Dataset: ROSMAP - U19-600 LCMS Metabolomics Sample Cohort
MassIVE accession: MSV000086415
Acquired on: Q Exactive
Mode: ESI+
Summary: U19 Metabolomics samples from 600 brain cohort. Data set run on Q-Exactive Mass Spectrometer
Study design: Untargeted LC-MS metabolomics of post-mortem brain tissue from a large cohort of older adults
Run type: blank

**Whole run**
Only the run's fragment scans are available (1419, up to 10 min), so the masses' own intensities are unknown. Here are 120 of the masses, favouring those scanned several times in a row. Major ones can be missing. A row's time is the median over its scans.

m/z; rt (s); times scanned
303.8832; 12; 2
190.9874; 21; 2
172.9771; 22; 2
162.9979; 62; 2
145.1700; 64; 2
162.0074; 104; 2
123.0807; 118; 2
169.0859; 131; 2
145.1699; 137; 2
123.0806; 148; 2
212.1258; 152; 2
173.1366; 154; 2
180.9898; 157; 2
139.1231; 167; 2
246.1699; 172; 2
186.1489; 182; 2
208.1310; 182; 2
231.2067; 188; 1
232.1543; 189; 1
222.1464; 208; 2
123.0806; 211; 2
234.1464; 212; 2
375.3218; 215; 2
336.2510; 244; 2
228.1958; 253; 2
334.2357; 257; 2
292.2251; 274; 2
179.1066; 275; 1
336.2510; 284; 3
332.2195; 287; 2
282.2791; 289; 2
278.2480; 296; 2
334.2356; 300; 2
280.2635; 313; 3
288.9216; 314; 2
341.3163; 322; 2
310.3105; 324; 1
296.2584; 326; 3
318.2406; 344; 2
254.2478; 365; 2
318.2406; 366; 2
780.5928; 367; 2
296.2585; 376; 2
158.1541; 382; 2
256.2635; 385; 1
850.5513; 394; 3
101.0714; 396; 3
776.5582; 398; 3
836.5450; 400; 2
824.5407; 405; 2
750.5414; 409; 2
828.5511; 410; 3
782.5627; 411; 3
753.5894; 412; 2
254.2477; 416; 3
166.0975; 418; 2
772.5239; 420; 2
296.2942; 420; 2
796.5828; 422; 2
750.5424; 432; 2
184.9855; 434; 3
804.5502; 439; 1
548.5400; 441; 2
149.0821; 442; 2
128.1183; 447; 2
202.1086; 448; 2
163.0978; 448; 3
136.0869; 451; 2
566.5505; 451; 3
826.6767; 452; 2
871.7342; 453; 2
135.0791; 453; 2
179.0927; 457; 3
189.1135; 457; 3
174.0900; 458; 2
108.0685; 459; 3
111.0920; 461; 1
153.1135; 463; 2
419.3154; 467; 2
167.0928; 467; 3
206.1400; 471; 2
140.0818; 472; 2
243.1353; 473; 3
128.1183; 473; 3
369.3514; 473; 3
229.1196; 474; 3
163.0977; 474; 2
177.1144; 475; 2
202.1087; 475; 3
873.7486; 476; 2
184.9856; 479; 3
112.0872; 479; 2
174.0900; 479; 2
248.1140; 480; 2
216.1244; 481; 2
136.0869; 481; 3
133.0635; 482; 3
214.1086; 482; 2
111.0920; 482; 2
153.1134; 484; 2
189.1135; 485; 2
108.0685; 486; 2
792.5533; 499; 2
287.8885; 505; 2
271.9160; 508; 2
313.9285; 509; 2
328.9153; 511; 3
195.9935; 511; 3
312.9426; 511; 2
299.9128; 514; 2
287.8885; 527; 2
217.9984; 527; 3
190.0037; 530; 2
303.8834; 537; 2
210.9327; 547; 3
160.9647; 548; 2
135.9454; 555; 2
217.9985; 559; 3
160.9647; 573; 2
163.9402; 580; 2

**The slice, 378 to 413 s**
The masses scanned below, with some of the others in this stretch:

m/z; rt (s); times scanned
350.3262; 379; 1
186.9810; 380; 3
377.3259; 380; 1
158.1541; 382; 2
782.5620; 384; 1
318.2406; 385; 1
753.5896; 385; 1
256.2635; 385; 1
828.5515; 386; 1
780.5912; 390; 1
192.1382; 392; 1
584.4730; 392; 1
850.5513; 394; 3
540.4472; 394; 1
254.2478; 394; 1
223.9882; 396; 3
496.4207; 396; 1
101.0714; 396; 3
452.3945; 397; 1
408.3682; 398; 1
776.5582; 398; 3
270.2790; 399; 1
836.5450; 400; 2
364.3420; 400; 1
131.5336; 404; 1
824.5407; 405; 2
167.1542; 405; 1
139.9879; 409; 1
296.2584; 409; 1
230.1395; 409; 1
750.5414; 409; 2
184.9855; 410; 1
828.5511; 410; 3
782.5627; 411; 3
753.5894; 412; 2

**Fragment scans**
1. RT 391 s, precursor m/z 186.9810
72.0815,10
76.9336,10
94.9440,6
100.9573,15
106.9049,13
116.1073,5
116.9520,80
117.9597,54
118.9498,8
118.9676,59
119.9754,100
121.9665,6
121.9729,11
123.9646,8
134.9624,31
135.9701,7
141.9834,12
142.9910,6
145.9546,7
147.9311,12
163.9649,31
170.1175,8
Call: Reads as inorganic or metal-containing ion.

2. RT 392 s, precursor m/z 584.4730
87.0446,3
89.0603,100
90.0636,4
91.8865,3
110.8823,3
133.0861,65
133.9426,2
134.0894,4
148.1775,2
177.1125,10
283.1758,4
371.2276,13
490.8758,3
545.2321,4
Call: [M+NH4]+ of C30H62O9; a weak lead is CCCCCCCCCCCCCCOCCOCCOCCOCCOCCOCCOCCOCCO or something close to it. Class: Organooxygen compounds.
Fragment ions:
  89.0603 = C4H9O2+
  133.0861 = C6H13O3+
  177.1125 = C8H17O4+
  283.1758 = C12H27O7+
  371.2276 = C16H35O9+

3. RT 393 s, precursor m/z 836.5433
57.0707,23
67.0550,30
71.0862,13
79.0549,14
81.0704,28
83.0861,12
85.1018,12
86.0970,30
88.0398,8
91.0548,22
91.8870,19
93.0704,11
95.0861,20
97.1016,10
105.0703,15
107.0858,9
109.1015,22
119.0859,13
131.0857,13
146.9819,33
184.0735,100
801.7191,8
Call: Likely the lipid PS 40:6 (C46H78NO10P, [M+H]+).
Fragment ions:
  57.0707 = C4H9+
  67.0550 = C5H7+
  71.0862 = C5H11+
  79.0549 = C6H7+
  81.0704 = C6H9+
  83.0861 = C6H11+
  85.1018 = C6H13+
  86.0970 = C5H12N+
  88.0398 = C3H6NO2+
  91.0548 = C7H7+
  93.0704 = C7H9+
  95.0861 = C7H11+
  97.1016 = C7H13+
  105.0703 = C8H9+
  107.0858 = C8H11+
  109.1015 = C8H13+
  119.0859 = C9H11+
  131.0857 = C10H11+
  184.0735 = C5H15NO4P+

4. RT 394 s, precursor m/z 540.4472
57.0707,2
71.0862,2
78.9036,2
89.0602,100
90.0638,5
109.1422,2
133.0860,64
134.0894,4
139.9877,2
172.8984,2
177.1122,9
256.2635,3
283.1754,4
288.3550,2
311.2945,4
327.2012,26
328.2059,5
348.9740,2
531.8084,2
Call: [M+NH4]+ of C28H58O8; a weak lead is CCCCCCCCCCCCCCOCCOCCOCCOCCOCCOCCOCCO or something close to it. Class: Organooxygen compounds.
Fragment ions:
  327.2012 = C14H31O8+

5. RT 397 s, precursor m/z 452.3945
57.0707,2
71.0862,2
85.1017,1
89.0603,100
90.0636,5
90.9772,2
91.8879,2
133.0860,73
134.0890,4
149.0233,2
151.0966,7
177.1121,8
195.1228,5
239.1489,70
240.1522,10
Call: Likely CCCCCCCCCCCCCCOCCOCCOCCOCCOCCO or a close isomer (C24H50O6, [M+NH4]+). Class: Organooxygen compounds.
Fragment ions:
  151.0966 = C6H15O4+
  195.1228 = C8H19O5+
  239.1489 = C10H23O6+

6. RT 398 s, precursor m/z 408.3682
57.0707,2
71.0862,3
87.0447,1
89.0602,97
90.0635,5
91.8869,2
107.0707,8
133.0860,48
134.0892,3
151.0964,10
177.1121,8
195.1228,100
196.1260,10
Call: [M+NH4]+ of C22H46O5; a weak lead is 2-[2-[2-(2-tetradecoxyethoxy)ethoxy]ethoxy]ethanol, CCCCCCCCCCCCCCOCCOCCOCCOCCO or something close to it.
Fragment ions:
  107.0707 = C4H11O3+
  151.0964 = C6H15O4+
  195.1228 = C8H19O5+

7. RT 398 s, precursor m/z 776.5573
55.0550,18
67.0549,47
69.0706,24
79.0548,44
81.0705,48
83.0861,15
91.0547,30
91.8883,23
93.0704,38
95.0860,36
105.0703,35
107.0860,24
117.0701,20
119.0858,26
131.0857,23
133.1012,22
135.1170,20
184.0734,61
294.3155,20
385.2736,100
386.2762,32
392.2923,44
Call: The ion is C45H79NO7P+.
Fragment ions:
  55.0550 = C4H7+
  67.0549 = C5H7+
  69.0706 = C5H9+
  79.0548 = C6H7+
  81.0705 = C6H9+
  83.0861 = C6H11+
  91.0547 = C7H7+
  93.0704 = C7H9+
  95.0860 = C7H11+
  105.0703 = C8H9+
  107.0860 = C8H11+
  117.0701 = C9H9+
  119.0858 = C9H11+
  131.0857 = C10H11+
  133.1012 = C10H13+
  135.1170 = C10H15+
  184.0734 = C5H15NO4P+
  294.3155 = C20H40N+
  392.2923 = C20H43NO4P+

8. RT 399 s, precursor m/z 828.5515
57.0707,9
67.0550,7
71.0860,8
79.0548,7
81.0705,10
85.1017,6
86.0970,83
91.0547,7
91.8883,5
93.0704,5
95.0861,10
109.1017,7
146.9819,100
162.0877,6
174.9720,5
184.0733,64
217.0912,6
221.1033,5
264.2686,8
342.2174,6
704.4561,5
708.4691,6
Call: Likely the lipid PC 38:6 (C46H80NO8P, [M+Na]+).
Fragment ions:
  57.0707 = C4H9+
  67.0550 = C5H7+
  71.0860 = C5H11+
  79.0548 = C6H7+
  81.0705 = C6H9+
  85.1017 = C6H13+
  86.0970 = C5H12N+
  91.0547 = C7H7+
  93.0704 = C7H9+
  95.0861 = C7H11+
  109.1017 = C8H13+
  146.9819 = C2H5NaO4P+
  264.2686 = C18H34N+
  342.2174 = C16H34NNaO3P+

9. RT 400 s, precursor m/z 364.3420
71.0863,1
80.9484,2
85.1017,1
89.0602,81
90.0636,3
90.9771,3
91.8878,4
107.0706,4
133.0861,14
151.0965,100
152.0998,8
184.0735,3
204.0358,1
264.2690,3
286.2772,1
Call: [M+NH4]+ of C20H42O4; a weak lead is 2-[2-(2-tetradecoxyethoxy)ethoxy]ethanol, CCCCCCCCCCCCCCOCCOCCOCCO or something close to it. Class: Organooxygen compounds.
Fragment ions:
  107.0706 = C4H11O3+
  151.0965 = C6H15O4+

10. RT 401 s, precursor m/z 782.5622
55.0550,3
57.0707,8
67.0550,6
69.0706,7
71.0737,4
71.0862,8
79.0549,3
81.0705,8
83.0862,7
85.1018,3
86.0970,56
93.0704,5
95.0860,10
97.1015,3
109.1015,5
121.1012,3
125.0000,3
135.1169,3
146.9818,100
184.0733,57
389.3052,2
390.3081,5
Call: No formula scored well. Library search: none.

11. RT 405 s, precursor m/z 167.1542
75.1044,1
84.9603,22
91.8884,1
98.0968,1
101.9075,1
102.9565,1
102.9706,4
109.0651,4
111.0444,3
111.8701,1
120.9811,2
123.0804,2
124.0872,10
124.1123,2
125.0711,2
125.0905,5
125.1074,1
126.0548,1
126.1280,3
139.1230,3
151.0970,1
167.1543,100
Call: Tentative composition C10H19N2+. A better scan would help confirm this.

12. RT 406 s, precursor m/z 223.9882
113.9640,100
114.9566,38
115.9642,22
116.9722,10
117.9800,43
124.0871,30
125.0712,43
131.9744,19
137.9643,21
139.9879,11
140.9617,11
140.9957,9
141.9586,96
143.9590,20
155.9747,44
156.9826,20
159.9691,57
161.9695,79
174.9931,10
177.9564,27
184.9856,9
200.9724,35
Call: Reads as inorganic or metal-containing ion.

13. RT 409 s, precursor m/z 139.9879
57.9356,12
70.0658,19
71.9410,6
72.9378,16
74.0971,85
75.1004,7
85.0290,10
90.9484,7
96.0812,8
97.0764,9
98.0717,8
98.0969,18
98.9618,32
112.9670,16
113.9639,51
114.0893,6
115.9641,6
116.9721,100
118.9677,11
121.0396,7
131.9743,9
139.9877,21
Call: Reads as inorganic or metal-containing ion. A better scan would help confirm this.

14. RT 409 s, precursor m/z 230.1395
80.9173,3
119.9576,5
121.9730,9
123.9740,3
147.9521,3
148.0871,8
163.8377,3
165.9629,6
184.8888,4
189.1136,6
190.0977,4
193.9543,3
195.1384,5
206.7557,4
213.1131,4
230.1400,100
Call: The ion is C12H16N5+. A better scan would help confirm this.

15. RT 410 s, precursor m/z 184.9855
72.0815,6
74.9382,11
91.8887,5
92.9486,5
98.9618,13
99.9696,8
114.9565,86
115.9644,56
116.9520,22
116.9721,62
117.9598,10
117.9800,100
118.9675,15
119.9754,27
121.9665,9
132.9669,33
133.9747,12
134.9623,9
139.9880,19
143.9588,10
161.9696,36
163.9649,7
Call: Reads as inorganic or metal-containing ion. A better scan would help confirm this.

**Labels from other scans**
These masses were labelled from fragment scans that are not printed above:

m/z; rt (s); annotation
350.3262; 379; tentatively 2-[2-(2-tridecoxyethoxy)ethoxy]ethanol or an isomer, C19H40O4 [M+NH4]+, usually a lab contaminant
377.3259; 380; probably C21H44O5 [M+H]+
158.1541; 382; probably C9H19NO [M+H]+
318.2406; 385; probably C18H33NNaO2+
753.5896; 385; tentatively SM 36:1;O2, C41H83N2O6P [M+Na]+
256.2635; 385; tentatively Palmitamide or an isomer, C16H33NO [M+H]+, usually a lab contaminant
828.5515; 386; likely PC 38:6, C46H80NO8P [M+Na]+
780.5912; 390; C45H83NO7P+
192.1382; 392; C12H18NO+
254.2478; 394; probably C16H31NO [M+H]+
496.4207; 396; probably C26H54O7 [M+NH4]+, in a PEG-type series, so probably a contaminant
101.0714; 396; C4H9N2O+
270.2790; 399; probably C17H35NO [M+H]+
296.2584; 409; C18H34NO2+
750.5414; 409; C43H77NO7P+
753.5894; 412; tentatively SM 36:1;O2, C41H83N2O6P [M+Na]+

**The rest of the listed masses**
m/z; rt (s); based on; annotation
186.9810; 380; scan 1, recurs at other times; probably an inorganic or metal-containing ion (perhaps background, or a peak's tail)
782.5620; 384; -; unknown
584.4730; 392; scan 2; tentatively CCCCCCCCCCCCCCOCCOCCOCCOCCOCCOCCOCCOCCO or an isomer, C30H62O9 [M+NH4]+, usually a lab contaminant
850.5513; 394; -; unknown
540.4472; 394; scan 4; tentatively CCCCCCCCCCCCCCOCCOCCOCCOCCOCCOCCOCCO or an isomer, C28H58O8 [M+NH4]+, usually a lab contaminant
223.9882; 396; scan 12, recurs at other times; probably an inorganic or metal-containing ion (perhaps background, or a peak's tail)
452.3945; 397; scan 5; likely CCCCCCCCCCCCCCOCCOCCOCCOCCOCCO or an isomer, C24H50O6 [M+NH4]+, usually a lab contaminant
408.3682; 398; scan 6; tentatively 2-[2-[2-(2-tetradecoxyethoxy)ethoxy]ethoxy]ethanol or an isomer, C22H46O5 [M+NH4]+, usually a lab contaminant
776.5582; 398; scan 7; C45H79NO7P+
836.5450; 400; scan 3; likely PS 40:6, C46H78NO10P [M+H]+
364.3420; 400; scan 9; tentatively 2-[2-(2-tetradecoxyethoxy)ethoxy]ethanol or an isomer, C20H42O4 [M+NH4]+, usually a lab contaminant
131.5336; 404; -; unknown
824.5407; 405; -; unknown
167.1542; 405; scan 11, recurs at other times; tentatively C10H19N2+ (perhaps background, or a peak's tail)
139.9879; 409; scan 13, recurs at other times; probably an inorganic or metal-containing ion (perhaps background, or a peak's tail)
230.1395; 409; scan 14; probably C12H16N5+
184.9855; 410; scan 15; probably an inorganic or metal-containing ion
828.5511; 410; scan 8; likely PC 38:6, C46H80NO8P [M+Na]+
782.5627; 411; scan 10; unknown